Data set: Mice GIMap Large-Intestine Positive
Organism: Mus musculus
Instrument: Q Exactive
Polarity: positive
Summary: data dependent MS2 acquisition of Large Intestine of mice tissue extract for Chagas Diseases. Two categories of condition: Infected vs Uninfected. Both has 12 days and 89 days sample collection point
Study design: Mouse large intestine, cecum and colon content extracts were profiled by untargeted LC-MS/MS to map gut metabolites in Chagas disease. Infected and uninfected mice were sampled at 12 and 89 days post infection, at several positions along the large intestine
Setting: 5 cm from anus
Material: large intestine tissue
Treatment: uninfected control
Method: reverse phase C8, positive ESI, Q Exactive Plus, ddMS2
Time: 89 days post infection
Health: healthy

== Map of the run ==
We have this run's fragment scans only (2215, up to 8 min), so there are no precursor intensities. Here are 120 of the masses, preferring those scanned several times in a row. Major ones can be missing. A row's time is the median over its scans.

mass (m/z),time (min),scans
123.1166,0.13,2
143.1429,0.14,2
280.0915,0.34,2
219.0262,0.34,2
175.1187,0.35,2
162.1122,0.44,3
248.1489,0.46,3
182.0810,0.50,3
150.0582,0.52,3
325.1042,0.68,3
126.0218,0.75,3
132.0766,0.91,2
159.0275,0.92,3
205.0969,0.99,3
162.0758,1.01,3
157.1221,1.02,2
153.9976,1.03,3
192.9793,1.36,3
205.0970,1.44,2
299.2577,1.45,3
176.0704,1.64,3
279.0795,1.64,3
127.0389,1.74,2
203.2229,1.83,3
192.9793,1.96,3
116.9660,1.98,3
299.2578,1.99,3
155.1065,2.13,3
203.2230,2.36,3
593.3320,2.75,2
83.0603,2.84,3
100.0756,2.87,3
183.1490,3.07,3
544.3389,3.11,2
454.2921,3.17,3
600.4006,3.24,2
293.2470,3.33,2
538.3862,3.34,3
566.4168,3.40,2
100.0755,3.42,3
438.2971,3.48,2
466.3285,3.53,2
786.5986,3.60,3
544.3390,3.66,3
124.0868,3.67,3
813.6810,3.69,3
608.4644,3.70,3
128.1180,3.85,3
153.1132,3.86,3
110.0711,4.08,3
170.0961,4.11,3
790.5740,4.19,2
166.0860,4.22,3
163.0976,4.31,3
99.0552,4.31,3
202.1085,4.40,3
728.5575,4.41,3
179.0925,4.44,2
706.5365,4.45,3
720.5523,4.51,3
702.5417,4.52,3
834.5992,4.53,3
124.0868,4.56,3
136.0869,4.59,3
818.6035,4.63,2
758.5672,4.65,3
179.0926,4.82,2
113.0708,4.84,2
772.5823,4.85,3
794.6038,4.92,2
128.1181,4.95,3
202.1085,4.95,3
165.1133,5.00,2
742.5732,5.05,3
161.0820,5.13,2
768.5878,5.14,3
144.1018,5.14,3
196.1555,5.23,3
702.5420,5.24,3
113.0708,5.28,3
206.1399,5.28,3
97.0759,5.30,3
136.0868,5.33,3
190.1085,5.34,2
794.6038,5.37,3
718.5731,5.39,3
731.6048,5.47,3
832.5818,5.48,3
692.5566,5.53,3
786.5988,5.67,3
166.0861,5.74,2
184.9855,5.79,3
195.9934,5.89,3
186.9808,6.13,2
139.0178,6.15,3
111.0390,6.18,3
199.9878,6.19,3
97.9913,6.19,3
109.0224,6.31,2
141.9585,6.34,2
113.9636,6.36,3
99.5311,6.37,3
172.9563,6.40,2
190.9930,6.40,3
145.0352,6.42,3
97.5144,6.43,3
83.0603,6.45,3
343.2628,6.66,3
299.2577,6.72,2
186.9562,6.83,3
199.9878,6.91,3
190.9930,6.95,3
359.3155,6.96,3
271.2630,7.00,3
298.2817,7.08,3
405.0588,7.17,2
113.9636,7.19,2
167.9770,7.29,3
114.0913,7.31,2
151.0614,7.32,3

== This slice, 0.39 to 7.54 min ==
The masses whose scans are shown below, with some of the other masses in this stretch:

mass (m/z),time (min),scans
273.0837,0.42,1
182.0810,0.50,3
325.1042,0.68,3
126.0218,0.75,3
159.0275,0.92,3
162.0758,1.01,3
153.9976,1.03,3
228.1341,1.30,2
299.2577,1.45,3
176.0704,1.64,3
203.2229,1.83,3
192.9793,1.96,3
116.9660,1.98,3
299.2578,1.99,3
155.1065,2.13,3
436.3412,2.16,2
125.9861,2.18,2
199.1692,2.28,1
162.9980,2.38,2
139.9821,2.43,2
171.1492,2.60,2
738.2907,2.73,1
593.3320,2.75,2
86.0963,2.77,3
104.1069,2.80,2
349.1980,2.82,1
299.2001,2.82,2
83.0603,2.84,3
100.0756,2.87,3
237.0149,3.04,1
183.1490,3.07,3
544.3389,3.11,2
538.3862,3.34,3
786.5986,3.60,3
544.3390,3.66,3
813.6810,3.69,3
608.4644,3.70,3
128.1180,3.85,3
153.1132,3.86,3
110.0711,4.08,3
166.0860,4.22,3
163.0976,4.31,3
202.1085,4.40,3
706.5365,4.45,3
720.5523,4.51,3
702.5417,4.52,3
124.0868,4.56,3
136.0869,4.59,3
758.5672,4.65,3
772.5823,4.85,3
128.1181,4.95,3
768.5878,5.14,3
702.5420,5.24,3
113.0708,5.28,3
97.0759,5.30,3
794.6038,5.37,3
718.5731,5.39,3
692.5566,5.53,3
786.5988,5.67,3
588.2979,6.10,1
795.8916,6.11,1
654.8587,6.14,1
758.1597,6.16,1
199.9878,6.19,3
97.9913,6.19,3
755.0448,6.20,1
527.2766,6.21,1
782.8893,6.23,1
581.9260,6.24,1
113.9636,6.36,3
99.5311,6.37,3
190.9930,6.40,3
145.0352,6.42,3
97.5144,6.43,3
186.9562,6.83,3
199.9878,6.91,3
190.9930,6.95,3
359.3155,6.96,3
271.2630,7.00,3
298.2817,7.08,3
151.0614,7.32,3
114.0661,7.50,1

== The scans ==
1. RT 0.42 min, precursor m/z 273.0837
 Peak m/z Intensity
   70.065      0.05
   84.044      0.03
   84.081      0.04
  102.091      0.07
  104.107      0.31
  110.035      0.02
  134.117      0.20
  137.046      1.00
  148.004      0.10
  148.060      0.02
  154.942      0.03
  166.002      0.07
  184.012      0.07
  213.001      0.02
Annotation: The ion at 137.046 would be the monomer if this is a proton-bound dimer. By mass alone: 137.046 C5H5N4O+, 134.117 C6H16NO2+, 104.107 C5H14NO+, 102.091 C5H12NO+, 70.065 C4H8N+. Often a marker: 104.107 (choline); isomers are possible. No formula scored well. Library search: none.

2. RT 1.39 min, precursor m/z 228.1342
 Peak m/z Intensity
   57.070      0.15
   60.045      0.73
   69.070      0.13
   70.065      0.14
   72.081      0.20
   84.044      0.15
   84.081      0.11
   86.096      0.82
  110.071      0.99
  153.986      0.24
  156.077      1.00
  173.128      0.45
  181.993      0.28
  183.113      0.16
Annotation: The ion is C10H18N3O3+. This scan alone may not settle the call. (p = 0.95).
Peaks: m/z 57.070 C4H9+ | m/z 60.045 C2H6NO+ | m/z 69.070 C5H9+ | m/z 70.065 C4H8N+ | m/z 72.081 C4H10N+ | m/z 84.044 C4H6NO+ | m/z 84.081 C5H10N+ | m/z 86.096 C5H12N+ | m/z 110.071 C5H8N3+ | m/z 156.077 C6H10N3O2+ loss of C4H8O | m/z 173.128 C8H17N2O2+ loss of C2HNO | m/z 183.113 C9H15N2O2+ loss of CH3NO
Chance of each structure for C10H17N3O3 [M+H]+: Cordycedipeptide A, CCC(C)C1NC(=O)C(CC(N)=O)NC1=O: 9% | CC(C)C1NC(=O)C(CCC(N)=O)NC1=O (in silico): 8% | CC(C)CC1NC(=O)C(CC(N)=O)NC1=O: 6% | something else: 77%

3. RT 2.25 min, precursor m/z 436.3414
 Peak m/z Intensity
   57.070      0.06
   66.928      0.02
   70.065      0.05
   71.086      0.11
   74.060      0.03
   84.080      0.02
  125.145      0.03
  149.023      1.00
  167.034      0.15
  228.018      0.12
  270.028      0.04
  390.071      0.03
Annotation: Ion C26H46NO4+, likely [M+NH4]+ of C26H42O4; structure open. (p = 0.91).
Peaks: m/z 57.070 C4H9+ | m/z 71.086 C5H11+ | m/z 149.023 C8H5O3+ | m/z 167.034 C8H7O4+
Chance of each structure for C26H42O4 [M+NH4]+: Dinonyl phthalate, CCCCCCCCCOC(=O)c1ccccc1C(=O)OCCCCCCCCC: 11% | Octyl decyl phthalate, CCCCCCCCCCOC(=O)c1ccccc1C(=O)OCCCCCCCC: 5% | 1-O-heptyl 2-O-undecyl benzene-1,2-dicarboxylate, CCCCCCCCCCCOC(=O)c1ccccc1C(=O)OCCCCCCC: 4% | bis(2-ethylheptyl) benzene-1,2-dicarboxylate, CCCCCC(CC)COC(=O)c1ccccc1C(=O)OCC(CC)CCCCC: 3% | something else: 77%

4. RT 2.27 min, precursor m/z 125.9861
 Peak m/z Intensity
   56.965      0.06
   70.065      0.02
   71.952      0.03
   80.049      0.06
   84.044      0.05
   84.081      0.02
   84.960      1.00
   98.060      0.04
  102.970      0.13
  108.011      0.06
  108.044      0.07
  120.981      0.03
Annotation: Probably not a sample metabolite as such: calcium adduct ion, CaC3H4NO2+. (p = 0.65)

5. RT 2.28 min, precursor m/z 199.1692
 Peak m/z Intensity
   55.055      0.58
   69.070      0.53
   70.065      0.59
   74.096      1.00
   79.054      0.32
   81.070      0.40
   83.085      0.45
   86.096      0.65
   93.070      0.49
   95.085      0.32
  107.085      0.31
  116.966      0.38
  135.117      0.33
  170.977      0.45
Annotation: By mass alone: 95.085 C7H11+, 83.085 C6H11+, 81.070 C6H9+, 69.070 C5H9+, 55.055 C4H7+. No formula scored well. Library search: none.

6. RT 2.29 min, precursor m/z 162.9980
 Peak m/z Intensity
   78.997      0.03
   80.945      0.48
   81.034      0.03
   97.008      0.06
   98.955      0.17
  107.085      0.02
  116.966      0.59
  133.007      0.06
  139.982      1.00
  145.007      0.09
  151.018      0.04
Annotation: Reads as inorganic or metal-containing ion. This scan alone may not settle the call. (p = 0.78)

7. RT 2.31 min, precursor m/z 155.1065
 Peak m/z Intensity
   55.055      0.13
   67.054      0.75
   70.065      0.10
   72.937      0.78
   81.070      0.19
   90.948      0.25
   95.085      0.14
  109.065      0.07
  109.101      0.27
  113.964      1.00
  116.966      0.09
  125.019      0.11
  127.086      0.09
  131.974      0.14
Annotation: Mass differences fit CH2O2 to 109.101, C2H4O2 to 95.085. By mass alone: 127.086 C6H11N2O+, 109.101 C8H13+, 109.065 C7H9O+, 95.085 C7H11+, 81.070 C6H9+, 67.054 C5H7+, 55.055 C4H7+. No formula scored well. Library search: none.

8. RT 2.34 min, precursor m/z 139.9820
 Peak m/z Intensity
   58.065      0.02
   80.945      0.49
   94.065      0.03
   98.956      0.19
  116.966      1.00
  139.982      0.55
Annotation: Reads as inorganic or metal-containing ion. (p = 0.80)

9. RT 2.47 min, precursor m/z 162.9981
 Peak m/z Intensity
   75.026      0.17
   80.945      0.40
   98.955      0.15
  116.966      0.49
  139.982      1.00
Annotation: Reads as inorganic or metal-containing ion. (p = 0.80)

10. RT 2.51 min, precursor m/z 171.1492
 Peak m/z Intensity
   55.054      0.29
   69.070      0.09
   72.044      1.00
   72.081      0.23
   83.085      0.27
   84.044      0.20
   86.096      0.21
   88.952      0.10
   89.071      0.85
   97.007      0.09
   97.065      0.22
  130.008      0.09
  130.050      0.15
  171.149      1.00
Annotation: Ion C9H19N2O+, likely [M+H]+ of C9H18N2O; structure open. (p = 0.84).
Peaks: m/z 55.054 C4H7+ | m/z 69.070 C5H9+ | m/z 72.044 C3H6NO+ loss of C6H13N | m/z 72.081 C4H10N+ loss of C5H9NO | m/z 83.085 C6H11+ loss of C3H8N2O | m/z 84.044 C4H6NO+ loss of C5H13N | m/z 86.096 C5H12N+ loss of C4H7NO | m/z 89.071 C3H9N2O+ loss of C6H10 | m/z 97.065 C6H9O+ loss of C3H10N2 | m/z 171.149 precursor
Chance of each structure for C9H18N2O [M+H]+: 3-Cyclohexyl-1,1-dimethylurea, CN(C)C(=O)NC1CCCCC1: 26% | something else: 74%

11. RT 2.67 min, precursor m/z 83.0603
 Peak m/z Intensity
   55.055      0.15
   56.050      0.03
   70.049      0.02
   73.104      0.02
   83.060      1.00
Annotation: Ion C4H7N2+, likely [M+H]+ of C4H6N2; structure open.

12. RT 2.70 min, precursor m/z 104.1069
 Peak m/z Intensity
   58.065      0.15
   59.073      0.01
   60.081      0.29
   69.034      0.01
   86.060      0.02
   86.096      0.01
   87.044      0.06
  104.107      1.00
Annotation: Tentatively Choline, C[N+](C)(C)CCO or a related isomer (C5H14NO, [M]+). (p = 0.67).
Peaks: m/z 58.065 C3H8N+ loss of C2H6O | m/z 60.081 C3H10N+ loss of C2H4O | m/z 104.107 precursor
Chance of each structure for C5H14NO [M]+: Choline, C[N+](C)(C)CCO: 47% | something else: 53%

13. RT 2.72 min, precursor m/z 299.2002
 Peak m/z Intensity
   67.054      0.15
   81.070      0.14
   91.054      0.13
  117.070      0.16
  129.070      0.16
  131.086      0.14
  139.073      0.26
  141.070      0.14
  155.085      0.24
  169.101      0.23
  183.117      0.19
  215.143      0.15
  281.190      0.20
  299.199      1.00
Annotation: The ion is C20H27O2+. (p = 1.00).
Peaks: m/z 67.054 C5H7+ | m/z 81.070 C6H9+ | m/z 91.054 C7H7+ | m/z 117.070 C9H9+ | m/z 129.070 C10H9+ | m/z 131.086 C10H11+ | m/z 141.070 C11H9+ | m/z 155.085 C12H11+ | m/z 169.101 C13H13+ | m/z 183.117 C14H15+ | m/z 215.143 C15H19O+ loss of C5H8O | m/z 281.190 C20H25O+ loss of H2O | m/z 299.199 precursor

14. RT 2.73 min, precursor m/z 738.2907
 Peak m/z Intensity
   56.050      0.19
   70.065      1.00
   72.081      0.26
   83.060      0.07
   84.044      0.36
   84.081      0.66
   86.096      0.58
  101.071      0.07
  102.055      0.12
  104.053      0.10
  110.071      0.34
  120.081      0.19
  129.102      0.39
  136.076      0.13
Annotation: By mass alone: 136.076 C8H10NO+, 129.102 C6H13N2O+, 120.081 C8H10N+, 110.071 C5H8N3+, 102.055 C4H8NO2+, 101.071 C4H9N2O+, 86.096 C5H12N+, 84.081 C5H10N+, 84.044 C4H6NO+, 83.060 C4H7N2+, 72.081 C4H10N+, 70.065 C4H8N+, 56.050 C3H6N+. Often a marker: 120.081 (phenylalanine immonium), 110.071 (histidine immonium), 86.096 (leucine or isoleucine immonium); isomers are possible. No formula scored well. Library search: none.

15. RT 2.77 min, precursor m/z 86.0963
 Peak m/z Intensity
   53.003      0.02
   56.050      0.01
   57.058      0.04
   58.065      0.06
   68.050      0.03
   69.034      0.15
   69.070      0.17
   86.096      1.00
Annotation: Ion C5H12N+, likely [M+H]+ of C5H11N; structure open. (p = 0.80).
Peaks: m/z 56.050 C3H6N+ loss of C2H6 | m/z 58.065 C3H8N+ loss of C2H4 | m/z 69.070 C5H9+ loss of NH3 | m/z 86.096 precursor
Chance of each structure for C5H11N [M+H]+: pentan-2-imine, CCCC(C)=N: 11% | Piperidine, C1CCNCC1: 10% | something else: 79%

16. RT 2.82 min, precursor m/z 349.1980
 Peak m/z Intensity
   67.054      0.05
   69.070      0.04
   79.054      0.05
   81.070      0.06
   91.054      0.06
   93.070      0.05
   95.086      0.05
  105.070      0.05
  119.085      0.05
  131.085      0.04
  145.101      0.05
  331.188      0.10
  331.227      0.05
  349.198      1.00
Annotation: Mass differences fit H2O to 331.188. By mass alone: 145.101 C11H13+, 131.085 C10H11+, 119.085 C9H11+, 105.070 C8H9+, 95.086 C7H11+, 93.070 C7H9+, 91.054 C7H7+, 81.070 C6H9+, 79.054 C6H7+, 69.070 C5H9+, 67.054 C5H7+. Often a marker: 91.054 (benzyl or tropylium); isomers are possible. No formula scored well. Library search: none.

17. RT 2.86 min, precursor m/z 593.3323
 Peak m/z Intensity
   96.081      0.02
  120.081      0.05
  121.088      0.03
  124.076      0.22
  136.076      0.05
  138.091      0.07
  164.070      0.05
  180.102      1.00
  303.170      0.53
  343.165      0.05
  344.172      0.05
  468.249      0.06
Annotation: Likely Urobilinogen, CCC1=C(C)C(Cc2[nH]c(Cc3[nH]c(CC4NC(=O)C(C)=C4CC)c(C)c3CCC(=O)O)c(CCC(=O)O)c2C)NC1=O (C33H44N4O6, [M+H]+). (p = 0.71). Likely class: Tetrapyrroles and derivatives.
Peaks: m/z 120.081 C8H10N+ | m/z 124.076 C7H10NO+ | m/z 136.076 C8H10NO+ | m/z 138.091 C8H12NO+ | m/z 164.070 C9H10NO2+ | m/z 180.102 C10H14NO2+ | m/z 303.170 C17H23N2O3+ | m/z 343.165 C19H23N2O4+ | m/z 468.249 C26H34N3O5+
Chance of each structure for C33H44N4O6 [M+H]+: Urobilinogen, CCC1=C(C)C(Cc2[nH]c(Cc3[nH]c(CC4NC(=O)C(C)=C4CC)c(C)c3CCC(=O)O)c(CCC(=O)O)c2C)NC1=O: 71% | CCC1=C(C)C(Cc2[nH]c(Cc3[nH]c(CC4NC(=O)C(CC)=C4C)c(C)c3CCC(=O)O)c(CCC(=O)O)c2C)NC1=O: 6% | something else: 23%

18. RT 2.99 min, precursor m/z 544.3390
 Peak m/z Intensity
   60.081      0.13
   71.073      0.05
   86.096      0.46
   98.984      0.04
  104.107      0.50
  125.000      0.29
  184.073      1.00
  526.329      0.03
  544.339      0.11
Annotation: Ion formula probably C26H52NNaO7P+. (p = 0.86). Likely class: Glycerophospholipids. Another ion of the same compound would help confirm this.
Peaks: m/z 60.081 C3H10N+ | m/z 86.096 C5H12N+ | m/z 104.107 C5H14NO+ | m/z 544.339 precursor

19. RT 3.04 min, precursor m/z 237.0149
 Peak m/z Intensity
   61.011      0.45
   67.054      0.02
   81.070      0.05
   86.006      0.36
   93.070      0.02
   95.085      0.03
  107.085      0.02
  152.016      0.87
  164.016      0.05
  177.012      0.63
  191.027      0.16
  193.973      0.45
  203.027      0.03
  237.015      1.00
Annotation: [M+H]+ of C10H8N2OS2; best candidate, uncertain: 2-(4,5-dihydro-1,3-thiazol-2-yl)-1,3-benzothiazol-6-ol, Oc1ccc2nc(C3=NCCS3)sc2c1. (p = 0.52).
Peaks: m/z 61.011 C2H5S+ | m/z 86.006 C3H4NS+ | m/z 152.016 C7H6NOS+ loss of C3H3NS | m/z 164.016 C8H6NOS+ loss of C2H3NS | m/z 177.012 C8H5N2OS+ loss of C2H4S | m/z 191.027 C9H7N2OS+ loss of CH2S | m/z 237.015 precursor
Chance of each structure for C10H8N2OS2 [M+H]+: 2-(4,5-dihydro-1,3-thiazol-2-yl)-1,3-benzothiazol-6-ol, Oc1ccc2nc(C3=NCCS3)sc2c1: 52% | 2-(4,5-dihydro-1,3-thiazol-2-yl)-1,2-benzothiazol-3-one, O=c1c2ccccc2sn1C1=NCCS1: 4% | 2-(4,5-dihydro-1,3-thiazol-2-yl)-1,3-benzothiazol-4-ol, Oc1cccc2sc(C3=NCCS3)nc12: 4% | something else: 40%

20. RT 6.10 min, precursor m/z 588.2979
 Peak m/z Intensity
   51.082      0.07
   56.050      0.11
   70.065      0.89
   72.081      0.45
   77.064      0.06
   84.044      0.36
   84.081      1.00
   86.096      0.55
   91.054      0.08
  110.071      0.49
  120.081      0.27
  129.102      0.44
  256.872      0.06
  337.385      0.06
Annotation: By mass alone: 129.102 C6H13N2O+, 120.081 C8H10N+, 110.071 C5H8N3+, 91.054 C7H7+, 86.096 C5H12N+, 84.081 C5H10N+, 84.044 C4H6NO+, 72.081 C4H10N+, 70.065 C4H8N+, 56.050 C3H6N+. Often a marker: 120.081 (phenylalanine immonium), 110.071 (histidine immonium), 86.096 (leucine or isoleucine immonium); isomers are possible. No formula scored well. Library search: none.

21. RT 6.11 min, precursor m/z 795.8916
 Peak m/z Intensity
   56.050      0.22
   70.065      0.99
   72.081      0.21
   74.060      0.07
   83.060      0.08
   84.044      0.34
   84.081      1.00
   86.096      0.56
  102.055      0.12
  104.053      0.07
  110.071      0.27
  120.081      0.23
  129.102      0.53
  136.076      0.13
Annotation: By mass alone: 136.076 C8H10NO+, 129.102 C6H13N2O+, 120.081 C8H10N+, 110.071 C5H8N3+, 102.055 C4H8NO2+, 86.096 C5H12N+, 84.081 C5H10N+, 84.044 C4H6NO+, 83.060 C4H7N2+, 74.060 C3H8NO+, 72.081 C4H10N+, 70.065 C4H8N+, 56.050 C3H6N+. Often a marker: 120.081 (phenylalanine immonium), 110.071 (histidine immonium), 84.081 (lysine or pipecolate immonium); isomers are possible. No formula scored well. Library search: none.

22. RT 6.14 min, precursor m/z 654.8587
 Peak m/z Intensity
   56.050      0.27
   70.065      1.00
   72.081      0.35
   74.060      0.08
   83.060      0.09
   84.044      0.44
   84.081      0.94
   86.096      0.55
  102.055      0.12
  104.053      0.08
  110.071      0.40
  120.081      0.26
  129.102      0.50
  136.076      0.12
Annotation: By mass alone: 136.076 C8H10NO+, 129.102 C6H13N2O+, 120.081 C8H10N+, 110.071 C5H8N3+, 102.055 C4H8NO2+, 86.096 C5H12N+, 84.081 C5H10N+, 84.044 C4H6NO+, 83.060 C4H7N2+, 74.060 C3H8NO+, 72.081 C4H10N+, 70.065 C4H8N+, 56.050 C3H6N+. Often a marker: 120.081 (phenylalanine immonium), 110.071 (histidine immonium), 86.096 (leucine or isoleucine immonium); isomers are possible. No formula scored well. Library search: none.

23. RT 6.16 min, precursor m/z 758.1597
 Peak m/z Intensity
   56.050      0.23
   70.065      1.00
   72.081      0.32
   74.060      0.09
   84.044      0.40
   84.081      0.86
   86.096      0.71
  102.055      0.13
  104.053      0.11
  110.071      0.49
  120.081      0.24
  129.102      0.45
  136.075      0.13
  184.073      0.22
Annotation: By mass alone: 136.075 C8H10NO+, 129.102 C6H13N2O+, 120.081 C8H10N+, 110.071 C5H8N3+, 102.055 C4H8NO2+, 86.096 C5H12N+, 84.081 C5H10N+, 84.044 C4H6NO+, 74.060 C3H8NO+, 72.081 C4H10N+, 70.065 C4H8N+, 56.050 C3H6N+. Often a marker: 120.081 (phenylalanine immonium), 110.071 (histidine immonium), 84.081 (lysine or pipecolate immonium); isomers are possible. No formula scored well. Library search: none.

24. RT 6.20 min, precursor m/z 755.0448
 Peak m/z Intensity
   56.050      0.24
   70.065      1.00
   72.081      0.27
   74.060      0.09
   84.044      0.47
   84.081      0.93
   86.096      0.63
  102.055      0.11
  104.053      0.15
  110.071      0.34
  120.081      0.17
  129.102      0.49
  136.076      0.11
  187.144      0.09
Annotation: By mass alone: 136.076 C8H10NO+, 129.102 C6H13N2O+, 120.081 C8H10N+, 110.071 C5H8N3+, 102.055 C4H8NO2+, 86.096 C5H12N+, 84.081 C5H10N+, 84.044 C4H6NO+, 74.060 C3H8NO+, 72.081 C4H10N+, 70.065 C4H8N+, 56.050 C3H6N+. Often a marker: 120.081 (phenylalanine immonium), 110.071 (histidine immonium), 86.096 (leucine or isoleucine immonium); isomers are possible. No formula scored well. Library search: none.

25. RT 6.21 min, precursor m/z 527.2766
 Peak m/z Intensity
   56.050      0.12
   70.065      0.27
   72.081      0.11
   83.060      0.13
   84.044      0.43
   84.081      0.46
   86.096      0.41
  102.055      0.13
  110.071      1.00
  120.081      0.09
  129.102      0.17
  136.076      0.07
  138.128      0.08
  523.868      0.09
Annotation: By mass alone: 138.128 C9H16N+, 136.076 C8H10NO+, 129.102 C6H13N2O+, 120.081 C8H10N+, 110.071 C5H8N3+, 102.055 C4H8NO2+, 86.096 C5H12N+, 84.081 C5H10N+, 84.044 C4H6NO+, 83.060 C4H7N2+, 72.081 C4H10N+, 70.065 C4H8N+, 56.050 C3H6N+. Often a marker: 110.071 (histidine immonium), 86.096 (leucine or isoleucine immonium), 84.081 (lysine or pipecolate immonium); isomers are possible. No formula scored well. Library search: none.

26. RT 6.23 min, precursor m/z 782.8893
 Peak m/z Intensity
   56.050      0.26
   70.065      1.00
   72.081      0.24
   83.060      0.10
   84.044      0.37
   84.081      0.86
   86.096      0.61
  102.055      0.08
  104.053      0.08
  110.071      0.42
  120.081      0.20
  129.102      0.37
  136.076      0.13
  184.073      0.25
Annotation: By mass alone: 136.076 C8H10NO+, 129.102 C6H13N2O+, 120.081 C8H10N+, 110.071 C5H8N3+, 102.055 C4H8NO2+, 86.096 C5H12N+, 84.081 C5H10N+, 84.044 C4H6NO+, 83.060 C4H7N2+, 72.081 C4H10N+, 70.065 C4H8N+, 56.050 C3H6N+. Often a marker: 120.081 (phenylalanine immonium), 110.071 (histidine immonium), 84.081 (lysine or pipecolate immonium); isomers are possible. No formula scored well. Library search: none.

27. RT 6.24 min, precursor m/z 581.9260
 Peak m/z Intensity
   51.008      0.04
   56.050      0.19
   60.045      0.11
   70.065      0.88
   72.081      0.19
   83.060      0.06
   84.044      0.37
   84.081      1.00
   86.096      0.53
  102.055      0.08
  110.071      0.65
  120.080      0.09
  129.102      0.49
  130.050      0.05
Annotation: By mass alone: 129.102 C6H13N2O+, 120.080 C8H10N+, 110.071 C5H8N3+, 102.055 C4H8NO2+, 86.096 C5H12N+, 84.081 C5H10N+, 84.044 C4H6NO+, 83.060 C4H7N2+, 72.081 C4H10N+, 70.065 C4H8N+, 60.045 C2H6NO+, 56.050 C3H6N+. Often a marker: 110.071 (histidine immonium), 86.096 (leucine or isoleucine immonium), 84.081 (lysine or pipecolate immonium); isomers are possible. Tentative formulas, best first: C11H15BrN5O14P2+, score 0.16. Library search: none.

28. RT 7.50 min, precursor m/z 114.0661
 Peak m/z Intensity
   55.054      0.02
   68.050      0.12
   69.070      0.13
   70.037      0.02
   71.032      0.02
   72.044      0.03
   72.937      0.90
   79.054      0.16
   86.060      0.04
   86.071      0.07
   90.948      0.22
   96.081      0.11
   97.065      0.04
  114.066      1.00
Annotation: Ion formula probably C4H8N3O+.

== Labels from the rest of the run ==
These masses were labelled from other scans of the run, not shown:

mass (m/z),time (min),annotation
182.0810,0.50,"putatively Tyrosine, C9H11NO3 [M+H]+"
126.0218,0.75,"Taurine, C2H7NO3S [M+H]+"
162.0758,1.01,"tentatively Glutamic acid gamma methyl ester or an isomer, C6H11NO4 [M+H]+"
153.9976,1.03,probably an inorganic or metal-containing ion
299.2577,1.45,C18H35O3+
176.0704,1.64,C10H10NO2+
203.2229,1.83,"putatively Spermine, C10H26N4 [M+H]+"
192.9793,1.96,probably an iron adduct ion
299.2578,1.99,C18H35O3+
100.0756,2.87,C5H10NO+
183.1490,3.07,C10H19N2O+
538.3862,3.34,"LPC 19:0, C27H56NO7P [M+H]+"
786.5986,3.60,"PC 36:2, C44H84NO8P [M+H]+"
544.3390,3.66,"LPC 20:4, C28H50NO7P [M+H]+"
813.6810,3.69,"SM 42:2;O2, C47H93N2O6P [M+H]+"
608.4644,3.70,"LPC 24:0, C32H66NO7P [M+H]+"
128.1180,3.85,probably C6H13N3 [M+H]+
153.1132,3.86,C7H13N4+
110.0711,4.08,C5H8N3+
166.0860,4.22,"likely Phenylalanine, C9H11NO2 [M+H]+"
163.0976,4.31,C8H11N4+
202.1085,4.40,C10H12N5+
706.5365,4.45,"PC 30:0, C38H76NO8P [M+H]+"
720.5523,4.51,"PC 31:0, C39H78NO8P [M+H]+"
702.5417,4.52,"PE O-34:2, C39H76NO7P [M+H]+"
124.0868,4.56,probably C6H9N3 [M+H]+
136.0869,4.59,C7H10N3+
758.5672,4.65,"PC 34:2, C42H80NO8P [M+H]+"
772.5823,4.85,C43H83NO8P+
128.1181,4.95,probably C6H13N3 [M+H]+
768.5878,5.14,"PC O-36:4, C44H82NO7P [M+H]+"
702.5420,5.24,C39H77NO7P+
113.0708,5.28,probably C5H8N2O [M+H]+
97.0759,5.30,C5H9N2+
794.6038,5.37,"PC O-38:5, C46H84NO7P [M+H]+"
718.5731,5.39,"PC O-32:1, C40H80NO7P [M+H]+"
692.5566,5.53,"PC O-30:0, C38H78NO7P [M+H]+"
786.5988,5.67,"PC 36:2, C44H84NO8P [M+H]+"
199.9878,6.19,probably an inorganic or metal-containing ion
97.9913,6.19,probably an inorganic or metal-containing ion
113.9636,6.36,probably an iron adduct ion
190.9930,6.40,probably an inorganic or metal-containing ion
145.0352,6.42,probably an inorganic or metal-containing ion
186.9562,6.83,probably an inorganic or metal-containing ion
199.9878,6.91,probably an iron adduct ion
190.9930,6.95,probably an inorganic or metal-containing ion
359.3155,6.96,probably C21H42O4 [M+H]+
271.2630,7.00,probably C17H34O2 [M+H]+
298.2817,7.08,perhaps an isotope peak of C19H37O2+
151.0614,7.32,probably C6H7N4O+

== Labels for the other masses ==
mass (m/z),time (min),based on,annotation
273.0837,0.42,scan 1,no label
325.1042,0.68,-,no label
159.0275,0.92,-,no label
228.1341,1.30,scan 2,probably C10H18N3O3+
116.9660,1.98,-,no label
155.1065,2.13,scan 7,no label
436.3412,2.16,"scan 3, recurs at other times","probably C26H42O4 [M+NH4]+ (perhaps background, or a peak's tail)"
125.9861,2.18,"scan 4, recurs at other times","probably a calcium adduct ion (perhaps background, or a peak's tail)"
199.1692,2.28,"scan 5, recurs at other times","no label (perhaps background, or a peak's tail)"
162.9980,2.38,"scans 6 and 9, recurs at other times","probably an inorganic or metal-containing ion (perhaps background, or a peak's tail)"
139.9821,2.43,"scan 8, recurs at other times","probably an inorganic or metal-containing ion (perhaps background, or a peak's tail)"
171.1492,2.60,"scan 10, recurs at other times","probably C9H18N2O [M+H]+ (perhaps background, or a peak's tail)"
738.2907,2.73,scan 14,no label
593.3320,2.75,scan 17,"likely Urobilinogen, C33H44N4O6 [M+H]+"
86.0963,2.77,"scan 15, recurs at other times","probably C5H11N [M+H]+ (perhaps background, or a peak's tail)"
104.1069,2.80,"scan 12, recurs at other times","tentatively Choline or an isomer, C5H14NO [M]+ (perhaps background, or a peak's tail)"
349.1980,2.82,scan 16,no label
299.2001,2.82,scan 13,C20H27O2+
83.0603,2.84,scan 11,probably C4H6N2 [M+H]+
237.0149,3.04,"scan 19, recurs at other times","tentatively 2-(4,5-dihydro-1,3-thiazol-2-yl)-1,3-benzothiazol-6-ol, C10H8N2OS2 [M+H]+ (perhaps background, or a peak's tail)"
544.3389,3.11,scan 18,tentatively C26H52NNaO7P+
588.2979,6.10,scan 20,no label
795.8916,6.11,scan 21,no label
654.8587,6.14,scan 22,no label
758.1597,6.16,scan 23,no label
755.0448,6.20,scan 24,no label
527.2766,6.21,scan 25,no label
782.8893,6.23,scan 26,no label
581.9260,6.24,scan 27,no label
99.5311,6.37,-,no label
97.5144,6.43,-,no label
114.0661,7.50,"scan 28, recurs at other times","tentatively C4H8N3O+ (perhaps background, or a peak's tail)"